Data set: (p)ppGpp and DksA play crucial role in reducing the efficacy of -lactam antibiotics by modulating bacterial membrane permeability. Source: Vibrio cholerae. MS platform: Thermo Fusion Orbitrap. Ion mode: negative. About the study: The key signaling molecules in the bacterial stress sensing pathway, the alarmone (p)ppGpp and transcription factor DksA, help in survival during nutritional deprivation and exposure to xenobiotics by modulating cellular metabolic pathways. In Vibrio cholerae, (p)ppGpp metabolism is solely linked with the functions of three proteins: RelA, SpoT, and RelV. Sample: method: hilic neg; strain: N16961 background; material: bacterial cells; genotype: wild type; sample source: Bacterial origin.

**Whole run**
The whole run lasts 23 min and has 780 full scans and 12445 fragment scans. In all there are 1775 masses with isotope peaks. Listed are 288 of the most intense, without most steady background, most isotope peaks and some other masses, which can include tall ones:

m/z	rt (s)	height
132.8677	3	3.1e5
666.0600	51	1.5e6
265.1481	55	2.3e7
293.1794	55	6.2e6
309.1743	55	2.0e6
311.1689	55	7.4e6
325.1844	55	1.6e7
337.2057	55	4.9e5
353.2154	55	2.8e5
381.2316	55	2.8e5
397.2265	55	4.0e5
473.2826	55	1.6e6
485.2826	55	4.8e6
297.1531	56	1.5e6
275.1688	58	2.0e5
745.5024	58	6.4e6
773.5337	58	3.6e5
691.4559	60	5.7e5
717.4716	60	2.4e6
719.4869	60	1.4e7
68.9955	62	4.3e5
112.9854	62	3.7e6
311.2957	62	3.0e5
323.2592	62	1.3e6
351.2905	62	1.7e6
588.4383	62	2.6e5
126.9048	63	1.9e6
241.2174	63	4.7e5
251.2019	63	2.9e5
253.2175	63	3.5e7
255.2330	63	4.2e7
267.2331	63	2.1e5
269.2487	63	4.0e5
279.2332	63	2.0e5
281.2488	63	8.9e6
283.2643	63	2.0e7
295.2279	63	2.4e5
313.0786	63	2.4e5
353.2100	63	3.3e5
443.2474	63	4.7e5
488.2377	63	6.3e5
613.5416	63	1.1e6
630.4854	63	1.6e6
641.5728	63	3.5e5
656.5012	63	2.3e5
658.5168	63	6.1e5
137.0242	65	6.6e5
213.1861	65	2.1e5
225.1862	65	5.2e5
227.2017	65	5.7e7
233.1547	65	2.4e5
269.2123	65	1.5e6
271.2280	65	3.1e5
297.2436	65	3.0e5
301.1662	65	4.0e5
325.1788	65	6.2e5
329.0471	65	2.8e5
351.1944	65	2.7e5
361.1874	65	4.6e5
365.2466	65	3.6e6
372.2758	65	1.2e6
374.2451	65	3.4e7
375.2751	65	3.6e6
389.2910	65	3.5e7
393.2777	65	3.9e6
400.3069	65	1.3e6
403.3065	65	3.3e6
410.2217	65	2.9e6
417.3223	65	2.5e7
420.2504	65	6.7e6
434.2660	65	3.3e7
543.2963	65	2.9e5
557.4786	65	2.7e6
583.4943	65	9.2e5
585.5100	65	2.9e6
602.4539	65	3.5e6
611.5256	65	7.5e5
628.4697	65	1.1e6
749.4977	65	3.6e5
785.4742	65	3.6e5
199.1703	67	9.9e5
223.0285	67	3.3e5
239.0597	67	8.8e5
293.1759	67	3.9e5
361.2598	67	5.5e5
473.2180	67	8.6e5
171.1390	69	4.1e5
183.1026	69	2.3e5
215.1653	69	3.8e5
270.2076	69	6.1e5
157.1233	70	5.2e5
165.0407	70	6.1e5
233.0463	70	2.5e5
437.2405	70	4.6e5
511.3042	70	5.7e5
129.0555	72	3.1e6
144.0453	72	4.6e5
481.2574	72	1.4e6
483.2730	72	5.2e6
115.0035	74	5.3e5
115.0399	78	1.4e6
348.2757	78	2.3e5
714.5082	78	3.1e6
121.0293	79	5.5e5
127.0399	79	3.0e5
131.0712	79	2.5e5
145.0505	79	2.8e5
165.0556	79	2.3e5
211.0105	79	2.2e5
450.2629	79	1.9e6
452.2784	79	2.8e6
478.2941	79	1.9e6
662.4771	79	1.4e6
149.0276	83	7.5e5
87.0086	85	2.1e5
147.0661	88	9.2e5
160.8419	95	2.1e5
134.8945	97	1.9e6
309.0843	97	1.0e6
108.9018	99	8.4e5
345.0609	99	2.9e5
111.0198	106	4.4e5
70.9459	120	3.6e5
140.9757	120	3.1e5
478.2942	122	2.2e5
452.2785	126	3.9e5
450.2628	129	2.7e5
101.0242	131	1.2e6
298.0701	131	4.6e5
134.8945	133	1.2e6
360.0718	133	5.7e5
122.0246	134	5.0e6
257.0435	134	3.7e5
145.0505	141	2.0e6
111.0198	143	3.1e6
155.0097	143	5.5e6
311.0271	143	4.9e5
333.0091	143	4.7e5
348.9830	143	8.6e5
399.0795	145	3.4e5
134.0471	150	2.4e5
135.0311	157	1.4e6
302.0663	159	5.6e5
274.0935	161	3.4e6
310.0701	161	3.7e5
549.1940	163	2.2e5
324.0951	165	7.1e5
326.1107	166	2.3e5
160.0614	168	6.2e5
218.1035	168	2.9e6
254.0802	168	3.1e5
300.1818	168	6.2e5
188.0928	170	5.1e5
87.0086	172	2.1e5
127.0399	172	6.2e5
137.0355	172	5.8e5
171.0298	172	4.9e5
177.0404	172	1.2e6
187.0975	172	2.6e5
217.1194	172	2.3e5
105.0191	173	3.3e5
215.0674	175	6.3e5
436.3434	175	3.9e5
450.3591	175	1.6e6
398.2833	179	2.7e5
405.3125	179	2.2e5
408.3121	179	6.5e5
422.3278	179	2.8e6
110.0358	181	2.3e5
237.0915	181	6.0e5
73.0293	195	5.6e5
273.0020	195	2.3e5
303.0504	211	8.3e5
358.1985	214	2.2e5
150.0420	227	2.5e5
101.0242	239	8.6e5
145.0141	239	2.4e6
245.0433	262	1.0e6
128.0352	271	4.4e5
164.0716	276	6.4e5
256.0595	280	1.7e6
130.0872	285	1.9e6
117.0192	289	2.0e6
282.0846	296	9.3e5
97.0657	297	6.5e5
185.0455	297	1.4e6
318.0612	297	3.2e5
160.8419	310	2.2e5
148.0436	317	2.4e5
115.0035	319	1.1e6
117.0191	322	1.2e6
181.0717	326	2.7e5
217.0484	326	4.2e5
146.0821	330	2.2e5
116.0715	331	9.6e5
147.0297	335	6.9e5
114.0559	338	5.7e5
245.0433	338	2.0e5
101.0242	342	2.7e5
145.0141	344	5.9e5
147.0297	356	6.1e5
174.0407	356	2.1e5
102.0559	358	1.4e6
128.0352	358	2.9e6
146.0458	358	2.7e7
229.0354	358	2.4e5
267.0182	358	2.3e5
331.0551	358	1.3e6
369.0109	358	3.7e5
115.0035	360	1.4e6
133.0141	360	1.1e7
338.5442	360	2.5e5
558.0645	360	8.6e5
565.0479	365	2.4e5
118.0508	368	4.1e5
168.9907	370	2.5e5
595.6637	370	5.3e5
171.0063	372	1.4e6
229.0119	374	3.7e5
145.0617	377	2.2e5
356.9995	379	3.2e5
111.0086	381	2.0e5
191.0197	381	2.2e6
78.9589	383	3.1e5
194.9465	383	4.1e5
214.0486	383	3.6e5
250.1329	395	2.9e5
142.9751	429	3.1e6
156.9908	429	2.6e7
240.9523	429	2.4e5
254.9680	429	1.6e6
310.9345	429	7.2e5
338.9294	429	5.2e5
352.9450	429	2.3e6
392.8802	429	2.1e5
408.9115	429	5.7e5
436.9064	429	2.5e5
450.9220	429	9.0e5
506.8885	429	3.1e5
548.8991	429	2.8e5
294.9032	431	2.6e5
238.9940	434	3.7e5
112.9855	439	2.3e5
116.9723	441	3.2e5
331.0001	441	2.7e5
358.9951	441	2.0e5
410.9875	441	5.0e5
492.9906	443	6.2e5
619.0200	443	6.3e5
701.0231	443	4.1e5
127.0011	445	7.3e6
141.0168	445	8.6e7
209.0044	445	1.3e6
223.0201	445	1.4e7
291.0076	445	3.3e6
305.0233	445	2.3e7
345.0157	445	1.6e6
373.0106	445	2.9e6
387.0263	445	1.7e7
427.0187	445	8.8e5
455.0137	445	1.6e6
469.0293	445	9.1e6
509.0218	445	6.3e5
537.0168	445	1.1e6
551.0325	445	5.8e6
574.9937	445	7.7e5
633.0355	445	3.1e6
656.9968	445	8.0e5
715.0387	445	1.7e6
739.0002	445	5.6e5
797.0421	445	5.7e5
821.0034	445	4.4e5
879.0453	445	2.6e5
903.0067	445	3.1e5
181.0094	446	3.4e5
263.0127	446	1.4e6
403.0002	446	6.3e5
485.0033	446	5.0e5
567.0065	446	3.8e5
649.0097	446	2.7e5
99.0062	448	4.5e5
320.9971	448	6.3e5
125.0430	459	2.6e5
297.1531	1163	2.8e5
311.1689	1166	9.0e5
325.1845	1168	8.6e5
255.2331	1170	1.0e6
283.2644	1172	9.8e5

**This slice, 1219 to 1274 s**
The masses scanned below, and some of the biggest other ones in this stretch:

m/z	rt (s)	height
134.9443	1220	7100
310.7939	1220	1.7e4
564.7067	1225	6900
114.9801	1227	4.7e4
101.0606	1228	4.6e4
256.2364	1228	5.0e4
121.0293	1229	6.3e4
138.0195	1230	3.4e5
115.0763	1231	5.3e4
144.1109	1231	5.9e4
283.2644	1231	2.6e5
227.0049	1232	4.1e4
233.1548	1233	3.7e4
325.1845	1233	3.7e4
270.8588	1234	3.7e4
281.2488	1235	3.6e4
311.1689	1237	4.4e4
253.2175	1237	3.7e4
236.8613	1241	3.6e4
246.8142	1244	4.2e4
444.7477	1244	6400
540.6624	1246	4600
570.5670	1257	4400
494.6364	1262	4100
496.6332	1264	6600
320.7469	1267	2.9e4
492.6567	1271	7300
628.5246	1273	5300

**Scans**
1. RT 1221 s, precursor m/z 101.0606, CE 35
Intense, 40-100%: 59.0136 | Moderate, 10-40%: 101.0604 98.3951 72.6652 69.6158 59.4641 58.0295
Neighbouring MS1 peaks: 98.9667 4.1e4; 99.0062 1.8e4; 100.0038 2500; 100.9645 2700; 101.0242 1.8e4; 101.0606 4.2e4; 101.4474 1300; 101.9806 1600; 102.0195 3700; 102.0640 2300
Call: Likely formula C5H10O2 ([M-H]-, ion C5H9O2-). This scan alone may not settle the call. Estimated probability 0.74.
Peak formulas, by exact mass: m/z 59.0136 C2H3O2- (C3H6 lost); m/z 101.0604 C5H9O2- precursor

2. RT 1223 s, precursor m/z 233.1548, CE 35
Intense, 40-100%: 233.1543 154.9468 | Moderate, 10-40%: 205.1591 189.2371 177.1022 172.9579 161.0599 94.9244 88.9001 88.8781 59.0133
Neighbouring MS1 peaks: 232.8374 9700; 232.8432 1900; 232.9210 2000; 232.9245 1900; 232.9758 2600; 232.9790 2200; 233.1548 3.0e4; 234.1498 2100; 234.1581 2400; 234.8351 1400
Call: Best ion formula, uncertain: C15H21O2-. This scan alone may not settle the call.

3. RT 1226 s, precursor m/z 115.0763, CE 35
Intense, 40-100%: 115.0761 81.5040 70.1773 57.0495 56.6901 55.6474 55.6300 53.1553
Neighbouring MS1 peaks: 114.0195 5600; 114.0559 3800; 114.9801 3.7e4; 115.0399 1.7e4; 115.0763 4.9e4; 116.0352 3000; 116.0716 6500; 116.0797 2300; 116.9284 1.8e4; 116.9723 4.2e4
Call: Best ion formula, uncertain: C6H11O2-. This scan alone may not settle the call. Some main peaks are unassigned, so the spectrum may be mixed. The spectrum may be mixed.

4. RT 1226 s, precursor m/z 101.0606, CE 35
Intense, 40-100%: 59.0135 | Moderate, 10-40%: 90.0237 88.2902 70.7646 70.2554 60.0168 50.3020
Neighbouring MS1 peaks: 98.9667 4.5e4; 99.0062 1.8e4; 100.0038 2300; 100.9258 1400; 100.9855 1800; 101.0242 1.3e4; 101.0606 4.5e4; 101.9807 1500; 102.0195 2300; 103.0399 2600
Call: Likely formula C5H10O2 ([M-H]-, ion C5H9O2-). This scan alone may not settle the call. Estimated probability 0.79.
Peak formulas, by exact mass: m/z 59.0135 C2H3O2- (C3H6 lost)

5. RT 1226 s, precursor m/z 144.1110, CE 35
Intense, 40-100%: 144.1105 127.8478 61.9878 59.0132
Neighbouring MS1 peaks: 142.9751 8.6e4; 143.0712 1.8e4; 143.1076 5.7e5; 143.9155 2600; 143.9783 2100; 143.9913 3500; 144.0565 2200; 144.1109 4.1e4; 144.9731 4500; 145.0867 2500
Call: Best ion formula, uncertain: C8H15O2-. The selected precursor is its M+1 isotope peak.

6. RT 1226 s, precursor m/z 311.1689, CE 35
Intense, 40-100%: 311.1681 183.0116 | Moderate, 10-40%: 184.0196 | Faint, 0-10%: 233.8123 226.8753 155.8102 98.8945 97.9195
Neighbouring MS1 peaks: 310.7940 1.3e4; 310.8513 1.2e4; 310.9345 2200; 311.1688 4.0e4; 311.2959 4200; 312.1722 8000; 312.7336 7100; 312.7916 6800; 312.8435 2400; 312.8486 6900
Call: Best ion formula, uncertain: C17H27O3S-. Estimated probability 0.54.
Structure candidates for C17H28O3S [M-H]-, most likely first: 4-undecylbenzenesulfonic acid, CCCCCCCCCCCc1ccc(S(=O)(=O)O)cc1: 0.16; 4-undecan-3-ylbenzenesulfonic acid, CCCCCCCCC(CC)c1ccc(S(=O)(=O)O)cc1: 0.05; none of these: 0.79
Peak formulas, by exact mass: m/z 183.0116 C8H7O3S- (C9H20 lost); m/z 184.0196 C8H8O3S-•; m/z 311.1681 C17H27O3S- precursor

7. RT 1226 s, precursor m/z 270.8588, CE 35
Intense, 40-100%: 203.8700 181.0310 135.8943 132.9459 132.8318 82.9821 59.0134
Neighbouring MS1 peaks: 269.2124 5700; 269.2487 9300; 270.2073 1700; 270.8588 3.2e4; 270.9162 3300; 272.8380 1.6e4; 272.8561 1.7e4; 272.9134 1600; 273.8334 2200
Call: Likely inorganic or metal-containing ion. Estimated probability 0.65.

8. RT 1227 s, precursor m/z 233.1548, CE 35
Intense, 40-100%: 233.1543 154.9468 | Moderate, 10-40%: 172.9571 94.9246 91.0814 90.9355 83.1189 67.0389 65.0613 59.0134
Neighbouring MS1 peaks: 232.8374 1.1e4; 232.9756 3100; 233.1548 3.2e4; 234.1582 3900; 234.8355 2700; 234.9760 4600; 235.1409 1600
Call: Best ion formula, uncertain: C15H21O2-. This scan alone may not settle the call.

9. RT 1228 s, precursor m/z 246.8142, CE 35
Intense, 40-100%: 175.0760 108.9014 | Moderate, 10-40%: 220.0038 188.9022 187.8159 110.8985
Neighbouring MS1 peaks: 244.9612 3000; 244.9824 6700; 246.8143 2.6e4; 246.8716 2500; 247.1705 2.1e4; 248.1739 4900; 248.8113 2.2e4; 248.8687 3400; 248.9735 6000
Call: Likely inorganic or metal-containing ion. This scan alone may not settle the call. Estimated probability 0.78.

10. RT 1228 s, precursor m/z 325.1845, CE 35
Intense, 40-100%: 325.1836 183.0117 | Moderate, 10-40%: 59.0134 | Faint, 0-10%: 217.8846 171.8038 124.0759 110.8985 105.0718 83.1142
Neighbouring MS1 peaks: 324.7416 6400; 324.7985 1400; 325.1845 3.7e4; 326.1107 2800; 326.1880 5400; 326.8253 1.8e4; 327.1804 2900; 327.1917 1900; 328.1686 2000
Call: Likely formula C18H30O3S ([M-H]-, ion C18H29O3S-). Estimated probability 0.93. Likely class: Benzene and substituted derivatives. This scan alone may not settle the call.
Structure candidates for C18H30O3S [M-H]-, most likely first: 4-dodecan-3-ylbenzenesulfonic acid, CCCCCCCCCC(CC)c1ccc(S(=O)(=O)O)cc1: 0.15; 4-dodecan-2-ylbenzenesulfonic acid, CCCCCCCCCCC(C)c1ccc(S(=O)(=O)O)cc1: 0.10; Dodecylbenzenesulfonic acid, CCCCCCCCCCCCc1ccc(S(=O)(=O)O)cc1: 0.10; 4-dodecan-4-ylbenzenesulfonic acid, CCCCCCCCC(CCC)c1ccc(S(=O)(=O)O)cc1: 0.03; 4-dodecan-5-ylbenzenesulfonic acid, CCCCCCCC(CCCC)c1ccc(S(=O)(=O)O)cc1: 0.03; none of these: 0.59
Peak formulas, by exact mass: m/z 59.0134 C2H3O2-; m/z 183.0117 C8H7O3S- (C10H22 lost); m/z 325.1836 C18H29O3S- precursor

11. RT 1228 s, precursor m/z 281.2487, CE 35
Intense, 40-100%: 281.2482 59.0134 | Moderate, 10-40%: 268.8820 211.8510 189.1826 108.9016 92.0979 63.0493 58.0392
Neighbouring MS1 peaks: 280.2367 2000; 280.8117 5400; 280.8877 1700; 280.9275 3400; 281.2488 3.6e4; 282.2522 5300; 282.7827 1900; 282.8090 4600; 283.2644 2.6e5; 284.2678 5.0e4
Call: Best ion formula, uncertain: C18H33O2-. This scan alone may not settle the call. Some main peaks are unassigned, so the spectrum may be mixed.

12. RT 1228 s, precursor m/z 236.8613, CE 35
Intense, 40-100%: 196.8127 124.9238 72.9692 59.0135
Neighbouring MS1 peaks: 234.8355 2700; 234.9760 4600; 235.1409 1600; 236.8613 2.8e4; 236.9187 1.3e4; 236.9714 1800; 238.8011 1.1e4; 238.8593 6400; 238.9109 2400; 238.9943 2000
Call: Likely inorganic or metal-containing ion. Estimated probability 0.65.

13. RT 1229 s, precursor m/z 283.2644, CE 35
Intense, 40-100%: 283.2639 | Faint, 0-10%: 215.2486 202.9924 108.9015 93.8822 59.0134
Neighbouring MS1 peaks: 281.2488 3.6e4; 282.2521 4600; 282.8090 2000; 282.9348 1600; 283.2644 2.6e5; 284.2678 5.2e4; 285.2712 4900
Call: Ion formula C18H35O2-; adduct and structure open. This scan alone may not settle the call.

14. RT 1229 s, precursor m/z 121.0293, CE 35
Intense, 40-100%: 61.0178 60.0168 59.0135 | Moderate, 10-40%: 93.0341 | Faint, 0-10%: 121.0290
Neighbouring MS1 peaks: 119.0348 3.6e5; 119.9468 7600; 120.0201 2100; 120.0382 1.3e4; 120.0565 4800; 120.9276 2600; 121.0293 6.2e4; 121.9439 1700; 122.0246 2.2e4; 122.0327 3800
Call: Likely formula C7H6O2 ([M-H]-, ion C7H5O2-).

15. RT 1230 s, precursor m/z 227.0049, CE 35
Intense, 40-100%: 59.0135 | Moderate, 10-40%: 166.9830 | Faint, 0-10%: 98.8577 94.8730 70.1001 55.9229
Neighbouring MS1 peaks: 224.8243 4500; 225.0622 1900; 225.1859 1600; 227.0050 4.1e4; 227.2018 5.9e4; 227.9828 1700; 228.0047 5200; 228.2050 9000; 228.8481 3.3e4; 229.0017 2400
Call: Best ion formula, uncertain: C6H11O5S2-. This scan alone may not settle the call. Estimated probability 0.68. The spectrum may be mixed.
Peak formulas, by exact mass: m/z 59.0135 C2H3O2- (C4H8O3S2 lost); m/z 166.9830 C4H7O3S2- (C2H4O2 lost)

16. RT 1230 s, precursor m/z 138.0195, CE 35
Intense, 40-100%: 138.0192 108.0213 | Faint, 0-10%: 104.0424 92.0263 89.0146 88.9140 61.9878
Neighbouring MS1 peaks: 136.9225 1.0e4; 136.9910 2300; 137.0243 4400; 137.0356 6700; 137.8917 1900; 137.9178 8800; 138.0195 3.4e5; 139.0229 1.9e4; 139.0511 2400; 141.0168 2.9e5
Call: Ion formula C6H4NO3-; adduct and structure open.

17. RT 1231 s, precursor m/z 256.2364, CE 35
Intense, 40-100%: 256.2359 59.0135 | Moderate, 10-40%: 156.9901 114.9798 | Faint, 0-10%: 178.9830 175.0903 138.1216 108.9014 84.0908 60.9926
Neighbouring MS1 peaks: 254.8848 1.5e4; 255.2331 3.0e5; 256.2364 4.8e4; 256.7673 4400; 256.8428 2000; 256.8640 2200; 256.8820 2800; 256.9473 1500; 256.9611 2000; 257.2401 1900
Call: Likely formula C16H32O2 ([M-H]-, ion C16H31O2-). The selected precursor is its M+1 isotope peak. Estimated probability 0.81.

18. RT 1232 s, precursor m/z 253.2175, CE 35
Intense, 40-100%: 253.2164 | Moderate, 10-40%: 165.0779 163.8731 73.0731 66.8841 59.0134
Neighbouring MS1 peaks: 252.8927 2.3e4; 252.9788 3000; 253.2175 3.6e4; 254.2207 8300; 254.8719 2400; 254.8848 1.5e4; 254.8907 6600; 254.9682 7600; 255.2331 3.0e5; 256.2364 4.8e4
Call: Best ion formula, uncertain: C16H29O2-. This scan alone may not settle the call.

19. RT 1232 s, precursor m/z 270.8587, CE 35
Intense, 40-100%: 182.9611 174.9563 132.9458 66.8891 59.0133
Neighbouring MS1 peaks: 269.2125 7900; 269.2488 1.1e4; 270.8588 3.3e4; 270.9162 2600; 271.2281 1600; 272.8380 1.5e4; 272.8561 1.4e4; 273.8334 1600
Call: Likely inorganic or metal-containing ion. Estimated probability 0.65.

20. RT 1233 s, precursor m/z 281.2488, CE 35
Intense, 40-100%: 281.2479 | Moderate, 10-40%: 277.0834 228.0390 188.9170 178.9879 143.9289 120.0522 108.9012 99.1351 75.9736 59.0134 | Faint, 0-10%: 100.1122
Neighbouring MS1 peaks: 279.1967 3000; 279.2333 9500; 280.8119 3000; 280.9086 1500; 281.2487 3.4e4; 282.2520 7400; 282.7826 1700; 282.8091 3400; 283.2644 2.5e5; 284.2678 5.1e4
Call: Best ion formula, uncertain: C18H33O2-. This scan alone may not settle the call.

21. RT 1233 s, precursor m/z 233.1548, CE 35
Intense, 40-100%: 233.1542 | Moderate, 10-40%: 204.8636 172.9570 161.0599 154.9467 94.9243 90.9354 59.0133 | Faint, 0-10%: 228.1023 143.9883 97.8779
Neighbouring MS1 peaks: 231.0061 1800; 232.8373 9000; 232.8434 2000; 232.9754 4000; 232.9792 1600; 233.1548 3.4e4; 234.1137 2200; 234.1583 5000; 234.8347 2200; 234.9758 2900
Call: Best ion formula, uncertain: C15H21O2-.

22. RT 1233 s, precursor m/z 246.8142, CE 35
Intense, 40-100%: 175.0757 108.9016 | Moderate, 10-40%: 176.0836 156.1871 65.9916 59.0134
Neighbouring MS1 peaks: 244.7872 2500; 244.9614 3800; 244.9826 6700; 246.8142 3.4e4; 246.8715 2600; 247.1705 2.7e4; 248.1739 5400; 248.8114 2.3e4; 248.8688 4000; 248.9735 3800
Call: Likely inorganic or metal-containing ion. This scan alone may not settle the call. Estimated probability 0.78.

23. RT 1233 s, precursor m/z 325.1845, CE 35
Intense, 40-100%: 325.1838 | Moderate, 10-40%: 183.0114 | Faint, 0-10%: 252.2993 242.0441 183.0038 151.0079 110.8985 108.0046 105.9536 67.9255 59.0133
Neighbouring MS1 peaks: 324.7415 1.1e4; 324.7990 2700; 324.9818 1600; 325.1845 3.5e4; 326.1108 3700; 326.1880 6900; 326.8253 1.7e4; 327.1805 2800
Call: Ion formula C18H29O3S-; adduct and structure open. This scan alone may not settle the call.

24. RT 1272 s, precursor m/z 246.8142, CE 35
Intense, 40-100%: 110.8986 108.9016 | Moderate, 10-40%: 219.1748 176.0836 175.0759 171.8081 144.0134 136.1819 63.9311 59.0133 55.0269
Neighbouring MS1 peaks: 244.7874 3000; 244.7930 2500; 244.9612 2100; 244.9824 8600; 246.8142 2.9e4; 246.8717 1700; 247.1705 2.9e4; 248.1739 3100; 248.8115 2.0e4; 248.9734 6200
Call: Likely inorganic or metal-containing ion. This scan alone may not settle the call. Estimated probability 0.78. The spectrum may be mixed.

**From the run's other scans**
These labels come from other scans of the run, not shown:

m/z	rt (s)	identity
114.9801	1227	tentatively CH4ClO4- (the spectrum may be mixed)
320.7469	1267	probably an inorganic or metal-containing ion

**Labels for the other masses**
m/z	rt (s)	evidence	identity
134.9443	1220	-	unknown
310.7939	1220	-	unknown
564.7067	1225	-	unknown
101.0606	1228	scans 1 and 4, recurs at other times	probably C5H10O2 [M-H]- (perhaps background, or a peak's tail)
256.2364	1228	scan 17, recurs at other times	perhaps an isotope peak of C16H31O2- (perhaps background, or a peak's tail)
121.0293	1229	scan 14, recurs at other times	probably C7H6O2 [M-H]- (perhaps background, or a peak's tail)
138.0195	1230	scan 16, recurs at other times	probably C6H4NO3- (perhaps background, or a peak's tail)
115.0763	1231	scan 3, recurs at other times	tentatively C6H11O2- (the spectrum may be mixed) (perhaps background, or a peak's tail)
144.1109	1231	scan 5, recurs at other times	perhaps an isotope peak of C8H15O2- (perhaps background, or a peak's tail)
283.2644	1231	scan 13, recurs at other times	probably C18H35O2- (perhaps background, or a peak's tail)
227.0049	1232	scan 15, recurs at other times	tentatively C6H11O5S2- (the spectrum may be mixed) (perhaps background, or a peak's tail)
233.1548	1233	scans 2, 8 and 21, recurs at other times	tentatively C15H21O2- (perhaps background, or a peak's tail)
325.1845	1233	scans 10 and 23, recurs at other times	probably C18H30O3S [M-H]- (perhaps background, or a peak's tail)
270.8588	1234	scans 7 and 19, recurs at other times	probably an inorganic or metal-containing ion (perhaps background, or a peak's tail)
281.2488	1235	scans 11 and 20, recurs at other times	tentatively C18H33O2- (the spectrum may be mixed) (perhaps background, or a peak's tail)
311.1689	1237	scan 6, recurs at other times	tentatively C17H27O3S- (perhaps background, or a peak's tail)
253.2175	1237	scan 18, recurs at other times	tentatively C16H29O2- (perhaps background, or a peak's tail)
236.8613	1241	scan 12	probably an inorganic or metal-containing ion
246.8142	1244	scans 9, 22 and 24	probably an inorganic or metal-containing ion
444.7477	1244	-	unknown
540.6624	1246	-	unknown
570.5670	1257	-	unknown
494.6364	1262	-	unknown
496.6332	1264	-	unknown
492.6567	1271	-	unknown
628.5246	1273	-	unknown